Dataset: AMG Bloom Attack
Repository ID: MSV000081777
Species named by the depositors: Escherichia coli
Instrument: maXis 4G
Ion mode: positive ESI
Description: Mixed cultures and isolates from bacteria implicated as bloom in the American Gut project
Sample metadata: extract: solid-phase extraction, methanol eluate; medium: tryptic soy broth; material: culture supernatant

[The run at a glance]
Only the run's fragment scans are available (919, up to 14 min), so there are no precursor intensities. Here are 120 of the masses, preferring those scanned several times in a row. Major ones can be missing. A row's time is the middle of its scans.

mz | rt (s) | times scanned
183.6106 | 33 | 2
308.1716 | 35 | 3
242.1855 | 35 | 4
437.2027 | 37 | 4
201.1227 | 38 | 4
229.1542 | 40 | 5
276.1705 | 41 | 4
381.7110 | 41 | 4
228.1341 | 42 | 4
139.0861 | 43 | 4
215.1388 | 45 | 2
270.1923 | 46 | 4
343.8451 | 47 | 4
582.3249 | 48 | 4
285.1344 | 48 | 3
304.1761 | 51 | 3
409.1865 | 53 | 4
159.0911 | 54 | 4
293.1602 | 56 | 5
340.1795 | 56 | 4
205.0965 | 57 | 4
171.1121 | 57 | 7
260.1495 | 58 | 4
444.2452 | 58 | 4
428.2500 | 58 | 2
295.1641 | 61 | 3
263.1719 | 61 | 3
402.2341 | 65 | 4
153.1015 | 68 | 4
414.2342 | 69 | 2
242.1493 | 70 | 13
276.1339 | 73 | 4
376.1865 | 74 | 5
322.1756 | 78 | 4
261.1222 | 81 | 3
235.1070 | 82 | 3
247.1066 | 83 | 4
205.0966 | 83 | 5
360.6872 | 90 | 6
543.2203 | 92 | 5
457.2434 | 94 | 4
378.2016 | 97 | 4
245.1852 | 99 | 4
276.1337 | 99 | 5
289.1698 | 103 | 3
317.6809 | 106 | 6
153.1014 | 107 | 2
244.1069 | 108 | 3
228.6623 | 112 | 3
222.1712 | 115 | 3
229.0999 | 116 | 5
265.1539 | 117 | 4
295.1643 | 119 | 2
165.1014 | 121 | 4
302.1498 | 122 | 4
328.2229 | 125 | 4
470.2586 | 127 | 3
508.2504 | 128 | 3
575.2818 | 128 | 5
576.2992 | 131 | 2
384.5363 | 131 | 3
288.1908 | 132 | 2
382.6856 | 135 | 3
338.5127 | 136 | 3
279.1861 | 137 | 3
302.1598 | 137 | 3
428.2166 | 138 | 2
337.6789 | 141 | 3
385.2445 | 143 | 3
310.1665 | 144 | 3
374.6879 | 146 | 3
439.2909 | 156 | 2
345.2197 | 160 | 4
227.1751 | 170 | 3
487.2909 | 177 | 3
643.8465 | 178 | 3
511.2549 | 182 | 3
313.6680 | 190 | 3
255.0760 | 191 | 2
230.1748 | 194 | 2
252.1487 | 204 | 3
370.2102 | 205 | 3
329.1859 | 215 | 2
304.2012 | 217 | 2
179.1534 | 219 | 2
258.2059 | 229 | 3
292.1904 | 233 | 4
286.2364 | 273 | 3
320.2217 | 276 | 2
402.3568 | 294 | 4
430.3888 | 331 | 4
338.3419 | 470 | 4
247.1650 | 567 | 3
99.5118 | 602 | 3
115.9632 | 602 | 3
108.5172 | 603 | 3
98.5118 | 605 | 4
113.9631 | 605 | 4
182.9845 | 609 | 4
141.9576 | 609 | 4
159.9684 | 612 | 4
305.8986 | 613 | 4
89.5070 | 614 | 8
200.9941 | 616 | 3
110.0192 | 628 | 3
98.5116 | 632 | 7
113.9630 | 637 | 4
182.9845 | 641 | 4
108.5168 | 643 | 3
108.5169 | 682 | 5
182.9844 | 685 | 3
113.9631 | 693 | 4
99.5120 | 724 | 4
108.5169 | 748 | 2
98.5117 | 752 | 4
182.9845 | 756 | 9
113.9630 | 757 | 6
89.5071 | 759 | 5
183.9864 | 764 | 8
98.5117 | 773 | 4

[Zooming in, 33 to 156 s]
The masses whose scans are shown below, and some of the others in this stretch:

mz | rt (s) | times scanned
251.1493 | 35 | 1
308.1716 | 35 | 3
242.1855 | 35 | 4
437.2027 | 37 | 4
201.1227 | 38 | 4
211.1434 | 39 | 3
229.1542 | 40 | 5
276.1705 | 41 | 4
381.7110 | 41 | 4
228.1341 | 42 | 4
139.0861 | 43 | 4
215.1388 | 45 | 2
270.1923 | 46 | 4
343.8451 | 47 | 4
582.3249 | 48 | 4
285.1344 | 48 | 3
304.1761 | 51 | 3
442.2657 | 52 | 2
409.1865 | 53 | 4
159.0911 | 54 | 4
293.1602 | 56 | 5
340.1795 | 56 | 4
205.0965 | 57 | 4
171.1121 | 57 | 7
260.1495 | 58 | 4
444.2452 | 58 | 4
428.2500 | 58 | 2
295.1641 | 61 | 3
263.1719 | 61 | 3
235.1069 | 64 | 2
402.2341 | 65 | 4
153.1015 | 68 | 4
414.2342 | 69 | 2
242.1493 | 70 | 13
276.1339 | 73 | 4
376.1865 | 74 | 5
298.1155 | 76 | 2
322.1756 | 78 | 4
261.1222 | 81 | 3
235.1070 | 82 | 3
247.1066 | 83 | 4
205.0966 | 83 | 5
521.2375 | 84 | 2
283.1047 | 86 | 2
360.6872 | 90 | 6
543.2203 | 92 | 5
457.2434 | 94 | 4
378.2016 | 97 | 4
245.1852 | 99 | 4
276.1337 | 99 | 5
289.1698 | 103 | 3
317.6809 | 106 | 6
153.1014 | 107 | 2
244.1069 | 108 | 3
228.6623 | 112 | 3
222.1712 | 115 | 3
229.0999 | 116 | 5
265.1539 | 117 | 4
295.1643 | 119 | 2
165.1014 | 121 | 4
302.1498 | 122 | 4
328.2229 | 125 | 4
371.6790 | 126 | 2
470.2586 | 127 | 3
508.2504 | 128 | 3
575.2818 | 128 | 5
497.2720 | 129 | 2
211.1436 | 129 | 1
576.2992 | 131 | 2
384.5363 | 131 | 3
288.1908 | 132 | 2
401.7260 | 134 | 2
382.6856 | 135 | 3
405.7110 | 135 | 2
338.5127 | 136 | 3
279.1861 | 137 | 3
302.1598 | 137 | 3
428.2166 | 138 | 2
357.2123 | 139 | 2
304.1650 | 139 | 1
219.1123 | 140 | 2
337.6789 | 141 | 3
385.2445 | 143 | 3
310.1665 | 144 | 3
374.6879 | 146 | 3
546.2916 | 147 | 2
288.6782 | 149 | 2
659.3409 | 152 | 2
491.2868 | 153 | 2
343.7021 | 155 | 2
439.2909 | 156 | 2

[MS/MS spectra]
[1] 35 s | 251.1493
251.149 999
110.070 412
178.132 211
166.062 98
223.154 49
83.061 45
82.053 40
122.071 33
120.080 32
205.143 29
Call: Composition C12H19N4O2+; not identified further. (p = 1.00). Likely class: Carboxylic acids and derivatives.
Peak assignments: 83.061: C4H7N2+; 110.070: C5H8N3+; 120.080: C8H10N+; 122.071: C6H8N3+; 166.062: C7H8N3O2+; 178.132: C10H16N3+; 205.143: C11H17N4+; 223.154: C11H19N4O+; 251.149: precursor

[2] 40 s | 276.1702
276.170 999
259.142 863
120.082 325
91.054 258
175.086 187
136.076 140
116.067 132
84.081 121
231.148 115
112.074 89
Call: Composition C15H22N3O2+; not identified further. (p = 1.00). Likely class: Carboxylic acids and derivatives.
Possible structures for C15H21N3O2 [M+H]+ (probability): 3-(4-aminobutyl)-6-benzylpiperazine-2,5-dione, NCCCCC1NC(=O)C(Cc2ccccc2)NC1=O, p=41%; none of these, p=59%
Peak assignments: 84.081: C5H10N+; 91.054: C7H7+; 112.074: C6H10NO+; 120.082: C8H10N+; 136.076: C8H10NO+; 175.086: C10H11N2O+; 231.148: C14H19N2O+; 259.142: C15H19N2O2+; 276.170: precursor

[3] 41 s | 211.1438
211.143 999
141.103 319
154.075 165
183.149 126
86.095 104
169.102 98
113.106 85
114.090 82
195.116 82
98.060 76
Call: Composition C11H19N2O2+; not identified further. (p = 0.98). Likely class: Carboxylic acids and derivatives.
Possible structures for C11H18N2O2 [M+H]+ (probability): Cyclo(proline-leucine), CC(C)CC1NC(=O)C2CCCN2C1=O, p=25%; none of these, p=75%
Peak assignments: 86.095: C5H12N+; 98.060: C5H8NO+; 113.106: C6H13N2+; 114.090: C6H12NO+; 141.103: C7H13N2O+; 183.149: C10H19N2O+; 211.143: precursor

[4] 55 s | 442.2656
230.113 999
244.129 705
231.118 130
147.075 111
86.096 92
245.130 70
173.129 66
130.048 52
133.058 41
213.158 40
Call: Ion C20H36N5O6+, likely [M+H]+ of C20H35N5O6; structure open. (p = 0.96).
Possible structures for C20H35N5O6 [M+H]+ (probability): CCC(C)C(N)C(=O)NC(C(=O)N1CCCC1C(=O)NC(CC(N)=O)C(=O)O)C(C)C (in silico), p=8%; CC(C)CC(N)C(=O)NC(C(=O)N1CCCC1C(=O)NC(CC(N)=O)C(=O)O)C(C)C (in silico), p=4%; none of these, p=88%
Peak assignments: 86.096: C5H12N+; 147.075: C5H11N2O3+; 173.129: C8H17N2O2+; 230.113: C9H16N3O4+; 244.129: C10H18N3O4+

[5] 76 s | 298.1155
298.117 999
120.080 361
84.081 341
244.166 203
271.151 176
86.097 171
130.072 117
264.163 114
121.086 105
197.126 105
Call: Composition C14H17N3NaO3+; not identified further. (p = 0.98). Likely class: Carboxylic acids and derivatives. This ion alone may not settle the call.
Peak assignments: 84.081: C5H10N+; 86.097: C5H12N+; 120.080: C8H10N+; 298.117: precursor

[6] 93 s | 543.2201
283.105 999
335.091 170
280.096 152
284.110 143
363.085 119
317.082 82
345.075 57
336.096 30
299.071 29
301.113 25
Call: Composition C28H32N4NaO6+; not identified further. (p = 0.98) Likely class: Carboxylic acids and derivatives.

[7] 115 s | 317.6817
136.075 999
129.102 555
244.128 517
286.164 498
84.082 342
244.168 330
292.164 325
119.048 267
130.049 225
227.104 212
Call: Low-mass fragments fit 84.082 C5H10N+. Possible markers: 84.082 (lysine or pipecolate immonium).

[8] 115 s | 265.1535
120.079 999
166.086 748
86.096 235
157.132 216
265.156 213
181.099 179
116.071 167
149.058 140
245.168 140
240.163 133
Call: Tentative composition C14H21N2O3+. (p = 0.53). Likely class: Carboxylic acids and derivatives.
Possible structures for C14H20N2O3 [M+H]+ (probability): 2-(5-aminopentanoylamino)-3-phenylpropanoic acid, NCCCCC(=O)NC(Cc1ccccc1)C(=O)O, p=20%; none of these, p=80%
Peak assignments: 86.096: C5H12N+; 116.071: C5H10NO2+; 120.079: C8H10N+; 149.058: C9H9O2+; 157.132: C8H17N2O+; 166.086: C9H12NO2+; 265.156: precursor

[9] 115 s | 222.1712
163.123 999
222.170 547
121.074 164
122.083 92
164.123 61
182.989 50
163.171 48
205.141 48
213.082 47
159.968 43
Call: Ion C11H20N5+, likely [M+H]+ of C11H19N5; structure open. This scan alone may not settle the call. (p = 0.89).
Peak assignments: 121.074: C7H9N2+; 163.123: C10H15N2+; 222.170: precursor

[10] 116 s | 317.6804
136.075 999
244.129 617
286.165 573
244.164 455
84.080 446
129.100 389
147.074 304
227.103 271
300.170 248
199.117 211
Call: Low-mass fragments fit 84.080 C5H10N+. Possible markers: 84.080 (lysine or pipecolate immonium).

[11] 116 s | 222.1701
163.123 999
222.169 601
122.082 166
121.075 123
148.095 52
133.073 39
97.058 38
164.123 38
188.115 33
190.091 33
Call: Ion C11H20N5+, likely [M+H]+ of C11H19N5; structure open. This scan alone may not settle the call. (p = 0.89).
Peak assignments: 121.075: C7H9N2+; 163.123: C10H15N2+; 222.169: precursor

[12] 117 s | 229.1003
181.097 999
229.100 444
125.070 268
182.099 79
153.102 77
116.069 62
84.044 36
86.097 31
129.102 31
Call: Tentatively cyclo(methionylpropyl), CSCCC1NC(=O)C2CCCN2C1=O or a related isomer (C10H16N2O2S, [M+H]+). (p = 0.59).
Peak assignments: 116.069: C5H10NO2+; 125.070: C6H9N2O+; 153.102: C8H13N2O+; 181.097: C9H13N2O2+; 229.100: precursor

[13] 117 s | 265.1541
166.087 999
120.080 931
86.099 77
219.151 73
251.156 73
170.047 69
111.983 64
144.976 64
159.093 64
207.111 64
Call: Tentative composition C14H21N2O3+. (p = 0.58). Likely class: Carboxylic acids and derivatives.
Peak assignments: 120.080: C8H10N+; 159.093: C10H11N2+; 166.087: C9H12NO2+; 207.111: C11H15N2O2+

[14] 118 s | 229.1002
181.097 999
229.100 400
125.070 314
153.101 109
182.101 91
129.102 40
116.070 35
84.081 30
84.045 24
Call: Tentatively cyclo(methionylpropyl), CSCCC1NC(=O)C2CCCN2C1=O or a related isomer (C10H16N2O2S, [M+H]+). (p = 0.59).
Peak assignments: 125.070: C6H9N2O+; 129.102: C6H13N2O+; 153.101: C8H13N2O+; 181.097: C9H13N2O2+; 229.100: precursor

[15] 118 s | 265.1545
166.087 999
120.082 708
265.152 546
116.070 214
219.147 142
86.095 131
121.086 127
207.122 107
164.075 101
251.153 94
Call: Tentative composition C14H21N2O3+. (p = 0.60). Likely class: Carboxylic acids and derivatives.
Possible structures for C14H20N2O3 [M+H]+ (probability): 2-(5-aminopentanoylamino)-3-phenylpropanoic acid, NCCCCC(=O)NC(Cc1ccccc1)C(=O)O, p=32%; 2-(4-aminopentanoylamino)-3-phenylpropanoic acid, CC(N)CCC(=O)NC(Cc1ccccc1)C(=O)O, p=4%; Valylphenylalanine, CC(C)C(N)C(=O)NC(Cc1ccccc1)C(=O)O, p=3%; none of these, p=61%
Peak assignments: 86.095: C5H12N+; 116.070: C5H10NO2+; 120.082: C8H10N+; 166.087: C9H12NO2+; 219.147: C13H19N2O+; 265.152: precursor

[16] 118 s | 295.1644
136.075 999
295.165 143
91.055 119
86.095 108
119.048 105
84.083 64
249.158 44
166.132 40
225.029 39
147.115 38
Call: Tentatively H-Tyr-Leu-OH, CC(C)CC(NC(=O)C(N)Cc1ccc(O)cc1)C(=O)O or a related isomer (C15H22N2O4, [M+H]+). (p = 0.58). Likely class: Carboxylic acids and derivatives.
Peak assignments: 86.095: C5H12N+; 91.055: C7H7+; 119.048: C8H7O+; 136.075: C8H10NO+; 249.158: C14H21N2O2+; 295.165: precursor

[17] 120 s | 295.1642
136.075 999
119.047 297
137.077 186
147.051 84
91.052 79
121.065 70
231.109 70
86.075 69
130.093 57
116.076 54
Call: Ion C15H23N2O4+, likely [M+H]+ of C15H22N2O4; structure open. (p = 0.90). Likely class: Carboxylic acids and derivatives.
Peak assignments: 119.047: C8H7O+; 121.065: C8H9O+; 136.075: C8H10NO+

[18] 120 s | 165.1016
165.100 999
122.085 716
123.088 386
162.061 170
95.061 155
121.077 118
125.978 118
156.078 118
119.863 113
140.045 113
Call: Ion C9H13N2O+, likely [M+H]+ of C9H12N2O; structure open. (p = 0.81).
Possible structures for C9H12N2O [M+H]+ (probability): 7-methyl-3,4-dihydro-2H-pyrido[1,2-a]pyrimidin-3-ol, CC1=CN2CC(O)CN=C2C=C1, p=5%; Cc1cnc(CC2CO2)c(C)n1 (in silico), p=4%; Cc1ncc(CC2CO2)nc1C (in silico), p=4%; none of these, p=87%
Peak assignments: 95.061: C5H7N2+; 121.077: C7H9N2+; 165.100: precursor

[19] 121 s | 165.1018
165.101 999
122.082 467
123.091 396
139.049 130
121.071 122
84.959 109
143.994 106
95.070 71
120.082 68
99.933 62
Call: Ion C9H13N2O+, likely [M+H]+ of C9H12N2O; structure open. (p = 0.88). Likely class: Diazines. This scan alone may not settle the call.
Peak assignments: 120.082: C8H10N+; 123.091: C7H11N2+; 165.101: precursor

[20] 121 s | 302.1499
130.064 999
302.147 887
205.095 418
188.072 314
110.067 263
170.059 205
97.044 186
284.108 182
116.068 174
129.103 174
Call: Tentative composition C16H20N3O3+.

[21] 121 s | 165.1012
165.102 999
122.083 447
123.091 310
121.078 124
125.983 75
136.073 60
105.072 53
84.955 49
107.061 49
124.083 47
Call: Ion C9H13N2O+, likely [M+H]+ of C9H12N2O; structure open. This scan alone may not settle the call. (p = 0.84).
Peak assignments: 107.061: C6H7N2+; 123.091: C7H11N2+; 165.102: precursor

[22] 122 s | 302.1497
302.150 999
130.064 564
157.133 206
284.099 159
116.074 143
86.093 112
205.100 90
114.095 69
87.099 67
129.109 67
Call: Tentative composition C16H20N3O3+.

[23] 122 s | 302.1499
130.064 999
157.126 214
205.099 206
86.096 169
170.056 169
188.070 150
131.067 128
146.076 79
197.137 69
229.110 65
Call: Tentative composition C16H20N3O3+. (p = 0.60).
Peak assignments: 86.096: C5H12N+; 130.064: C9H8N+; 170.056: C6H8N3O3+; 188.070: C11H10NO2+; 205.099: C11H13N2O2+

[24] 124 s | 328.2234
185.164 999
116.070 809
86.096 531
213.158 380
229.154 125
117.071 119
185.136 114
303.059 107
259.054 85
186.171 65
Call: Ion C16H30N3O4+, likely [M+H]+ of C16H29N3O4; structure open. (p = 0.95). Likely class: Carboxylic acids and derivatives.
Possible structures for C16H29N3O4 [M+H]+ (probability): Val-Leu-Pro, CC(C)CC(NC(=O)C(N)C(C)C)C(=O)N1CCCC1C(=O)O, p=29%; Val-Ile-Pro, CCC(C)C(NC(=O)C(N)C(C)C)C(=O)N1CCCC1C(=O)O, p=14%; Ile-Val-Pro, CCC(C)C(N)C(=O)NC(C(=O)N1CCCC1C(=O)O)C(C)C, p=6%; Leu-Val-Pro, CC(C)CC(N)C(=O)NC(C(=O)N1CCCC1C(=O)O)C(C)C, p=5%; none of these, p=46%
Peak assignments: 86.096: C5H12N+; 116.070: C5H10NO2+; 185.164: C10H21N2O+; 213.158: C11H21N2O2+; 229.154: C11H21N2O3+

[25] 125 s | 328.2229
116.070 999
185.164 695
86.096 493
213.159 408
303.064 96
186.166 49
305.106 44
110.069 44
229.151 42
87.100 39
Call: Ion C16H30N3O4+, likely [M+H]+ of C16H29N3O4; structure open. (p = 0.95). Likely class: Carboxylic acids and derivatives.
Possible structures for C16H29N3O4 [M+H]+ (probability): Ile-Val-Pro, CCC(C)C(N)C(=O)NC(C(=O)N1CCCC1C(=O)O)C(C)C, p=10%; Val-Ile-Pro, CCC(C)C(NC(=O)C(N)C(C)C)C(=O)N1CCCC1C(=O)O, p=8%; Leu-Val-Pro, CC(C)CC(N)C(=O)NC(C(=O)N1CCCC1C(=O)O)C(C)C, p=6%; Val-Leu-Pro, CC(C)CC(NC(=O)C(N)C(C)C)C(=O)N1CCCC1C(=O)O, p=4%; none of these, p=72%
Peak assignments: 86.096: C5H12N+; 116.070: C5H10NO2+; 185.164: C10H21N2O+; 213.159: C11H21N2O2+

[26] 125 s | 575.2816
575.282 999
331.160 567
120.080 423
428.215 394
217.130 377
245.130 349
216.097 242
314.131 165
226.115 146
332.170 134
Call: [M+H]+ of C27H38N6O8; probably NC(=O)CCC(NC(=O)C1CCCN1C(=O)C1CCCN1C(=O)C(N)Cc1ccccc1)C(=O)NC(CO)C(=O)O or a near isomer. (p = 0.73). Likely class: Polypeptides.
Peak assignments: 120.080: C8H10N+; 216.097: C8H14N3O4+; 226.115: C5H16N5O5+; 245.130: C19H17+; 331.160: C13H23N4O6+; 575.282: precursor

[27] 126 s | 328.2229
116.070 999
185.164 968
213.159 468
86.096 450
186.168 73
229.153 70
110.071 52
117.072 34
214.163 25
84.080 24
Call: Ion C16H30N3O4+, likely [M+H]+ of C16H29N3O4; structure open. (p = 0.97). Likely class: Carboxylic acids and derivatives.
Possible structures for C16H29N3O4 [M+H]+ (probability): Ile-Val-Pro, CCC(C)C(N)C(=O)NC(C(=O)N1CCCC1C(=O)O)C(C)C, p=10%; Val-Ile-Pro, CCC(C)C(NC(=O)C(N)C(C)C)C(=O)N1CCCC1C(=O)O, p=8%; Leu-Val-Pro, CC(C)CC(N)C(=O)NC(C(=O)N1CCCC1C(=O)O)C(C)C, p=6%; Val-Leu-Pro, CC(C)CC(NC(=O)C(N)C(C)C)C(=O)N1CCCC1C(=O)O, p=4%; none of these, p=72%
Peak assignments: 86.096: C5H12N+; 110.071: C5H8N3+; 116.070: C5H10NO2+; 185.164: C10H21N2O+; 213.159: C11H21N2O2+; 229.153: C11H21N2O3+

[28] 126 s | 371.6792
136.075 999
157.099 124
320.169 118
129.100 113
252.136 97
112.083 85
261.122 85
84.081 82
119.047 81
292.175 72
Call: Low-mass fragments fit 84.081 C5H10N+.

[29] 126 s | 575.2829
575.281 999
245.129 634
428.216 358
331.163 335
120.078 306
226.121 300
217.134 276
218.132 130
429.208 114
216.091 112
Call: Tentatively NC(=O)CCC(NC(=O)C1CCCN1C(=O)C1CCCN1C(=O)C(N)Cc1ccccc1)C(=O)NC(CO)C(=O)O or a related isomer (C27H38N6O8, [M+H]+). (p = 0.70). Likely class: Polypeptides. This scan alone may not settle the call.
Peak assignments: 217.134: C13H17N2O+; 226.121: C15H16NO+; 245.129: C14H17N2O2+; 429.208: C17H29N6O7+; 575.281: precursor

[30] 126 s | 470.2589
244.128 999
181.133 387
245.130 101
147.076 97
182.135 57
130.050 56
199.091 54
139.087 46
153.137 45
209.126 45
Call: Tentative composition C21H36N5O7+. This ion alone may not settle the call. (p = 0.65).
Peak assignments: 130.050: C5H8NO3+; 139.087: C7H11N2O+; 147.076: C5H11N2O3+; 153.137: C9H17N2+; 181.133: C10H17N2O+; 244.128: C10H18N3O4+

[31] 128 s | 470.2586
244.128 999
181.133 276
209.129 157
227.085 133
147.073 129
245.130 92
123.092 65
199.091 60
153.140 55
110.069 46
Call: Tentative composition C21H36N5O7+. This ion alone may not settle the call. (p = 0.64).
Peak assignments: 110.069: C5H8N3+; 123.092: C7H11N2+; 153.140: C9H17N2+; 181.133: C10H17N2O+; 199.091: C5H15N2O6+; 209.129: C11H17N2O2+; 244.128: C10H18N3O4+

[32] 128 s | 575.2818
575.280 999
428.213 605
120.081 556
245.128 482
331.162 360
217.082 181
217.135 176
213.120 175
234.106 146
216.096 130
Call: [M+H]+ of C27H38N6O8; probably NC(=O)CCC(NC(=O)C1CCCN1C(=O)C1CCCN1C(=O)C(N)Cc1ccccc1)C(=O)NC(CO)C(=O)O or a near isomer. (p = 0.73). Likely class: Polypeptides.
Peak assignments: 120.081: C8H10N+; 213.120: C5H17N4O5+; 217.135: C13H17N2O+; 245.128: C14H17N2O2+; 575.280: precursor

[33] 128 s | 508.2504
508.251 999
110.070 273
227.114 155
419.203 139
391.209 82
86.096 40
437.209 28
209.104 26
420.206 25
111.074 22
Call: Ion C22H34N7O7+, likely [M+H]+ of C22H33N7O7; structure open. (p = 0.89). Likely class: Polypeptides.
Possible structures for C22H33N7O7 [M+H]+ (probability): CC(C)CC(NC(=O)CNC(=O)C1CCC(=O)N1)C(=O)NC(Cc1cnc[nH]1)C(=O)NC(C)C(=O)O (in silico), p=12%; CCC(C)C(NC(=O)CNC(=O)C1CCC(=O)N1)C(=O)NC(Cc1cnc[nH]1)C(=O)NC(C)C(=O)O (in silico), p=7%; none of these, p=81%
Peak assignments: 86.096: C5H12N+; 110.070: C5H8N3+; 391.209: C18H27N6O4+; 419.203: C19H27N6O5+; 437.209: C19H29N6O6+; 508.251: precursor

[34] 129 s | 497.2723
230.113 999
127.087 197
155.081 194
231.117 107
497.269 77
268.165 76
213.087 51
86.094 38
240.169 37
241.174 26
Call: Tentatively CCC(C)C(NC(=O)C1CCCN1C(=O)CN)C(=O)N1CCCC1C(=O)NC(CC(N)=O)C(=O)O or a related isomer (C22H36N6O7, [M+H]+). (p = 0.52). Likely class: Polypeptides.
Peak assignments: 127.087: C6H11N2O+; 155.081: C7H11N2O2+; 230.113: C9H16N3O4+; 268.165: C13H22N3O3+; 497.269: precursor

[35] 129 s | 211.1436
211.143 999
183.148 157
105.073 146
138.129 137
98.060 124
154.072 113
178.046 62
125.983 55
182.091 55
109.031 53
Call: Tentatively Cyclo(proline-leucine), CC(C)CC1NC(=O)C2CCCN2C1=O or a related isomer (C11H18N2O2, [M+H]+).

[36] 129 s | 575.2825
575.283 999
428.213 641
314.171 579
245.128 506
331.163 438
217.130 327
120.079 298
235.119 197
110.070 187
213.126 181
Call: [M+H]+ of C27H38N6O8; probably NC(=O)CCC(NC(=O)C1CCCN1C(=O)C1CCCN1C(=O)C(N)Cc1ccccc1)C(=O)NC(CO)C(=O)O or a near isomer. (p = 0.71). Likely class: Polypeptides.
Peak assignments: 110.070: C5H8N3+; 120.079: C8H10N+; 213.126: C15H17O+; 217.130: C8H17N4O3+; 245.128: C14H17N2O2+; 575.283: precursor

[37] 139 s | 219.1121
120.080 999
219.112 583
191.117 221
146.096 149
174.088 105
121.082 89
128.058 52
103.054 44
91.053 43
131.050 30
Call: Composition C12H15N2O2+; not identified further. (p = 1.00). Likely class: Carboxylic acids and derivatives.
Possible structures for C12H14N2O2 [M+H]+ (probability): Cyclo(L-Phe-Ala), CC1NC(=O)C(Cc2ccccc2)NC1=O, p=46%; none of these, p=54%
Peak assignments: 91.053: C7H7+; 103.054: C8H7+; 120.080: C8H10N+; 146.096: C10H12N+; 191.117: C11H15N2O+; 219.112: precursor

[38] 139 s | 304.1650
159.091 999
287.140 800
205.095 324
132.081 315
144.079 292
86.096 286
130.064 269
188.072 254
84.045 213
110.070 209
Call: Ion C16H22N3O3+, likely [M+H]+ of C16H21N3O3; structure open. (p = 0.91). Likely class: Carboxylic acids and derivatives.
Possible structures for C16H21N3O3 [M+H]+ (probability): tryptophylvaline, CC(C)C(NC(=O)C(N)Cc1c[nH]c2ccccc12)C(=O)O, p=40%; Val-trp, CC(C)C(N)C(=O)NC(Cc1c[nH]c2ccccc12)C(=O)O, p=3%; none of these, p=57%
Peak assignments: 84.045: C4H6NO+; 86.096: C5H12N+; 110.070: C5H8N3+; 130.064: C9H8N+; 132.081: C9H10N+; 144.079: C10H10N+; 159.091: C10H11N2+; 188.072: C11H10NO2+; 205.095: C11H13N2O2+; 287.140: C16H19N2O3+

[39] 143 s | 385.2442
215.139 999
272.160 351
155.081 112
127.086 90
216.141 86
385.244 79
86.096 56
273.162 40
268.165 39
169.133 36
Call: Ion C18H33N4O5+, likely [M+H]+ of C18H32N4O5; structure open. (p = 1.00). Likely class: Polypeptides.
Possible structures for C18H32N4O5 [M+H]+ (probability): CCC(C)C(N)C(=O)NCC(=O)N1CCCC1C(=O)NC(C(=O)O)C(C)C (in silico), p=11%; CC(C)CC(N)C(=O)NCC(=O)N1CCCC1C(=O)NC(C(=O)O)C(C)C (in silico), p=11%; none of these, p=78%
Peak assignments: 86.096: C5H12N+; 127.086: C6H11N2O+; 155.081: C7H11N2O2+; 215.139: C10H19N2O3+; 272.160: C12H22N3O4+; 385.244: precursor

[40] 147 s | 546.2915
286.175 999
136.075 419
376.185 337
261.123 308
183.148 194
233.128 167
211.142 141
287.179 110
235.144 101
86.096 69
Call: Ion C27H40N5O7+, likely [M+H]+ of C27H39N5O7; structure open. (p = 0.96). Likely class: Polypeptides.
Peak assignments: 86.096: C5H12N+; 136.075: C8H10NO+; 183.148: C10H19N2O+; 233.128: C13H17N2O2+; 235.144: C13H19N2O2+; 261.123: C14H17N2O3+; 286.175: C13H24N3O4+

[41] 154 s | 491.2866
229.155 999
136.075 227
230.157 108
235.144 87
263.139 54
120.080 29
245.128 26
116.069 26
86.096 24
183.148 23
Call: Composition C25H39N4O6+; not identified further. (p = 0.99). Likely class: Carboxylic acids and derivatives.
Peak assignments: 136.075: C8H10NO+; 229.155: C11H21N2O3+; 235.144: C13H19N2O2+; 263.139: C14H19N2O3+

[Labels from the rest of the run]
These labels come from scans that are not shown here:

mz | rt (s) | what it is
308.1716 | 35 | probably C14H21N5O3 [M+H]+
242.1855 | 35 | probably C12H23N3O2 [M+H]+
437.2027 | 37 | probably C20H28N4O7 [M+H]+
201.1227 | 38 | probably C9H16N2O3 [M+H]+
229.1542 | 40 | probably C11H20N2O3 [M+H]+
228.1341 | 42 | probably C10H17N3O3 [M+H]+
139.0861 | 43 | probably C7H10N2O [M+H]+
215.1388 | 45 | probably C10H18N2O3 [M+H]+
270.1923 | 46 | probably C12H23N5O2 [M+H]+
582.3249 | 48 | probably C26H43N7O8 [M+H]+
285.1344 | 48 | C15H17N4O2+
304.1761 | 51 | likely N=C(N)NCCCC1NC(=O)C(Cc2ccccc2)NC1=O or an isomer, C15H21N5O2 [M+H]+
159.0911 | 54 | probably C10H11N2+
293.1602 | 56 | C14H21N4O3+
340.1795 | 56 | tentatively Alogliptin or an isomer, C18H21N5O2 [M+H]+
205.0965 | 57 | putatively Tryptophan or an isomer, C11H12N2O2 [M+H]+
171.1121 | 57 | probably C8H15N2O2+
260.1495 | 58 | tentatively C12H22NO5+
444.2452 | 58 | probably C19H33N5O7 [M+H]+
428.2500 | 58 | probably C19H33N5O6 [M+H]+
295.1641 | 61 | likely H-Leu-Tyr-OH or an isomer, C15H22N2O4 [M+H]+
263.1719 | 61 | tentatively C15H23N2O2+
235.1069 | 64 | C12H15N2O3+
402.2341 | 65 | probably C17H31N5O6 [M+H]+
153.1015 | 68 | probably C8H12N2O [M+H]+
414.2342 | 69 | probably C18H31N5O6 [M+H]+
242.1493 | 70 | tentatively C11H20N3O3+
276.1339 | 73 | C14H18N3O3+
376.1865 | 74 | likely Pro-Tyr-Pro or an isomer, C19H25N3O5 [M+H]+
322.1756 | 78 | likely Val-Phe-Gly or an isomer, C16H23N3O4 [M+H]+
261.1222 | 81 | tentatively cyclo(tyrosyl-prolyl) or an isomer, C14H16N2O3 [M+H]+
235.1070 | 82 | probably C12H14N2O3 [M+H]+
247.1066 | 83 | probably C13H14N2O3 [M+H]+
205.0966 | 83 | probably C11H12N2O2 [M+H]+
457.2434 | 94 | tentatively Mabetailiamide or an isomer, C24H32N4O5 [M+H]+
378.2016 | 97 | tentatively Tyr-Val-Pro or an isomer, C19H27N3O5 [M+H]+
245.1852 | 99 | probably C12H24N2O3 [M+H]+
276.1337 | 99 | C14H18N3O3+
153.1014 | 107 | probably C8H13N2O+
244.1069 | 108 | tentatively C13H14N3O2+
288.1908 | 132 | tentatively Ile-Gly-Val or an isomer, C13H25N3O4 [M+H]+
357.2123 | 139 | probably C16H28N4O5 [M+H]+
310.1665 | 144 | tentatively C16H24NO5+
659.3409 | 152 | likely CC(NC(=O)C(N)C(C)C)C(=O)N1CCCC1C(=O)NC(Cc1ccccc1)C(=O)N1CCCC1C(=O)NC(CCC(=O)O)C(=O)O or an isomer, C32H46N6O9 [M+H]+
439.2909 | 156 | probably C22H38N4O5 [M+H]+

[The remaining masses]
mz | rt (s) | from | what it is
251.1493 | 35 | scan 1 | C12H19N4O2+
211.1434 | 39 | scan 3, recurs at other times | C11H19N2O2+ (perhaps background, or a peak's tail)
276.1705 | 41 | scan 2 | C15H22N3O2+
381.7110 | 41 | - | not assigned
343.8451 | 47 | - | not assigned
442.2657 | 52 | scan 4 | probably C20H35N5O6 [M+H]+
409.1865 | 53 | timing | probably [2M+H]+ of the molecule that gives 205.0965 (putatively Tryptophan or an isomer)
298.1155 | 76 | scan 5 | probably C14H17N3NaO3+
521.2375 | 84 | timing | probably [2M+H]+ of the molecule that gives 261.1222 (tentatively cyclo(tyrosyl-prolyl) or an isomer)
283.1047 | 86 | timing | probably [M+Na]+ of the molecule that gives 261.1222 (tentatively cyclo(tyrosyl-prolyl) or an isomer)
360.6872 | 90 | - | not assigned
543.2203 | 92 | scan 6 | C28H32N4NaO6+
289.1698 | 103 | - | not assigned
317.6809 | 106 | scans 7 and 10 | not assigned
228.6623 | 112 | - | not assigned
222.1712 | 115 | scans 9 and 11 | probably C11H19N5 [M+H]+
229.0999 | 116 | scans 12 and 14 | tentatively cyclo(methionylpropyl) or an isomer, C10H16N2O2S [M+H]+
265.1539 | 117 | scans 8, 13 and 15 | tentatively C14H21N2O3+
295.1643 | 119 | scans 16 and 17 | tentatively H-Tyr-Leu-OH or an isomer, C15H22N2O4 [M+H]+
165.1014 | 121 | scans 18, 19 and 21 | probably C9H12N2O [M+H]+
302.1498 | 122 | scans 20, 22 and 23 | tentatively C16H20N3O3+
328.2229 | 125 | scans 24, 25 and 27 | probably C16H29N3O4 [M+H]+
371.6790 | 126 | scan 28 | not assigned
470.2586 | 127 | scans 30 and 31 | tentatively C21H36N5O7+
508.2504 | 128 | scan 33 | probably C22H33N7O7 [M+H]+
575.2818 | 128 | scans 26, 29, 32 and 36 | likely NC(=O)CCC(NC(=O)C1CCCN1C(=O)C1CCCN1C(=O)C(N)Cc1ccccc1)C(=O)NC(CO)C(=O)O or an isomer, C27H38N6O8 [M+H]+
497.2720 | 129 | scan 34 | tentatively CCC(C)C(NC(=O)C1CCCN1C(=O)CN)C(=O)N1CCCC1C(=O)NC(CC(N)=O)C(=O)O or an isomer, C22H36N6O7 [M+H]+
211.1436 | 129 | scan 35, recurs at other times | tentatively Cyclo(proline-leucine) or an isomer, C11H18N2O2 [M+H]+ (perhaps background, or a peak's tail)
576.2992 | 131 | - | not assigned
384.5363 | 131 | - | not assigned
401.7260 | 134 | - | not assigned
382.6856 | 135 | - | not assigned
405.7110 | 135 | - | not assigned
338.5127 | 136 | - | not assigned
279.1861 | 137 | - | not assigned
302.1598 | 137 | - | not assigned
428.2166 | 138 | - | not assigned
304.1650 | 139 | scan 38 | probably C16H21N3O3 [M+H]+
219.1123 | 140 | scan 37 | C12H15N2O2+
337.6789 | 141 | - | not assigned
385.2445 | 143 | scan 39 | probably C18H32N4O5 [M+H]+
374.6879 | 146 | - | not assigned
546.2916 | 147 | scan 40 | probably C27H39N5O7 [M+H]+
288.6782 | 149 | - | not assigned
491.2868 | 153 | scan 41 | C25H39N4O6+
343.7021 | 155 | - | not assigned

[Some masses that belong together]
- At 57 s, 2 masses probably come from one molecule, putatively Tryptophan or an isomer (C11H12N2O2): 205.0965 [M+H]+ and 409.1865 [2M+H]+.
- At 81 s, 3 masses probably come from one molecule, tentatively cyclo(tyrosyl-prolyl) or an isomer (C14H16N2O3): 261.1222 [M+H]+, 283.1047 [M+Na]+ and 521.2375 [2M+H]+.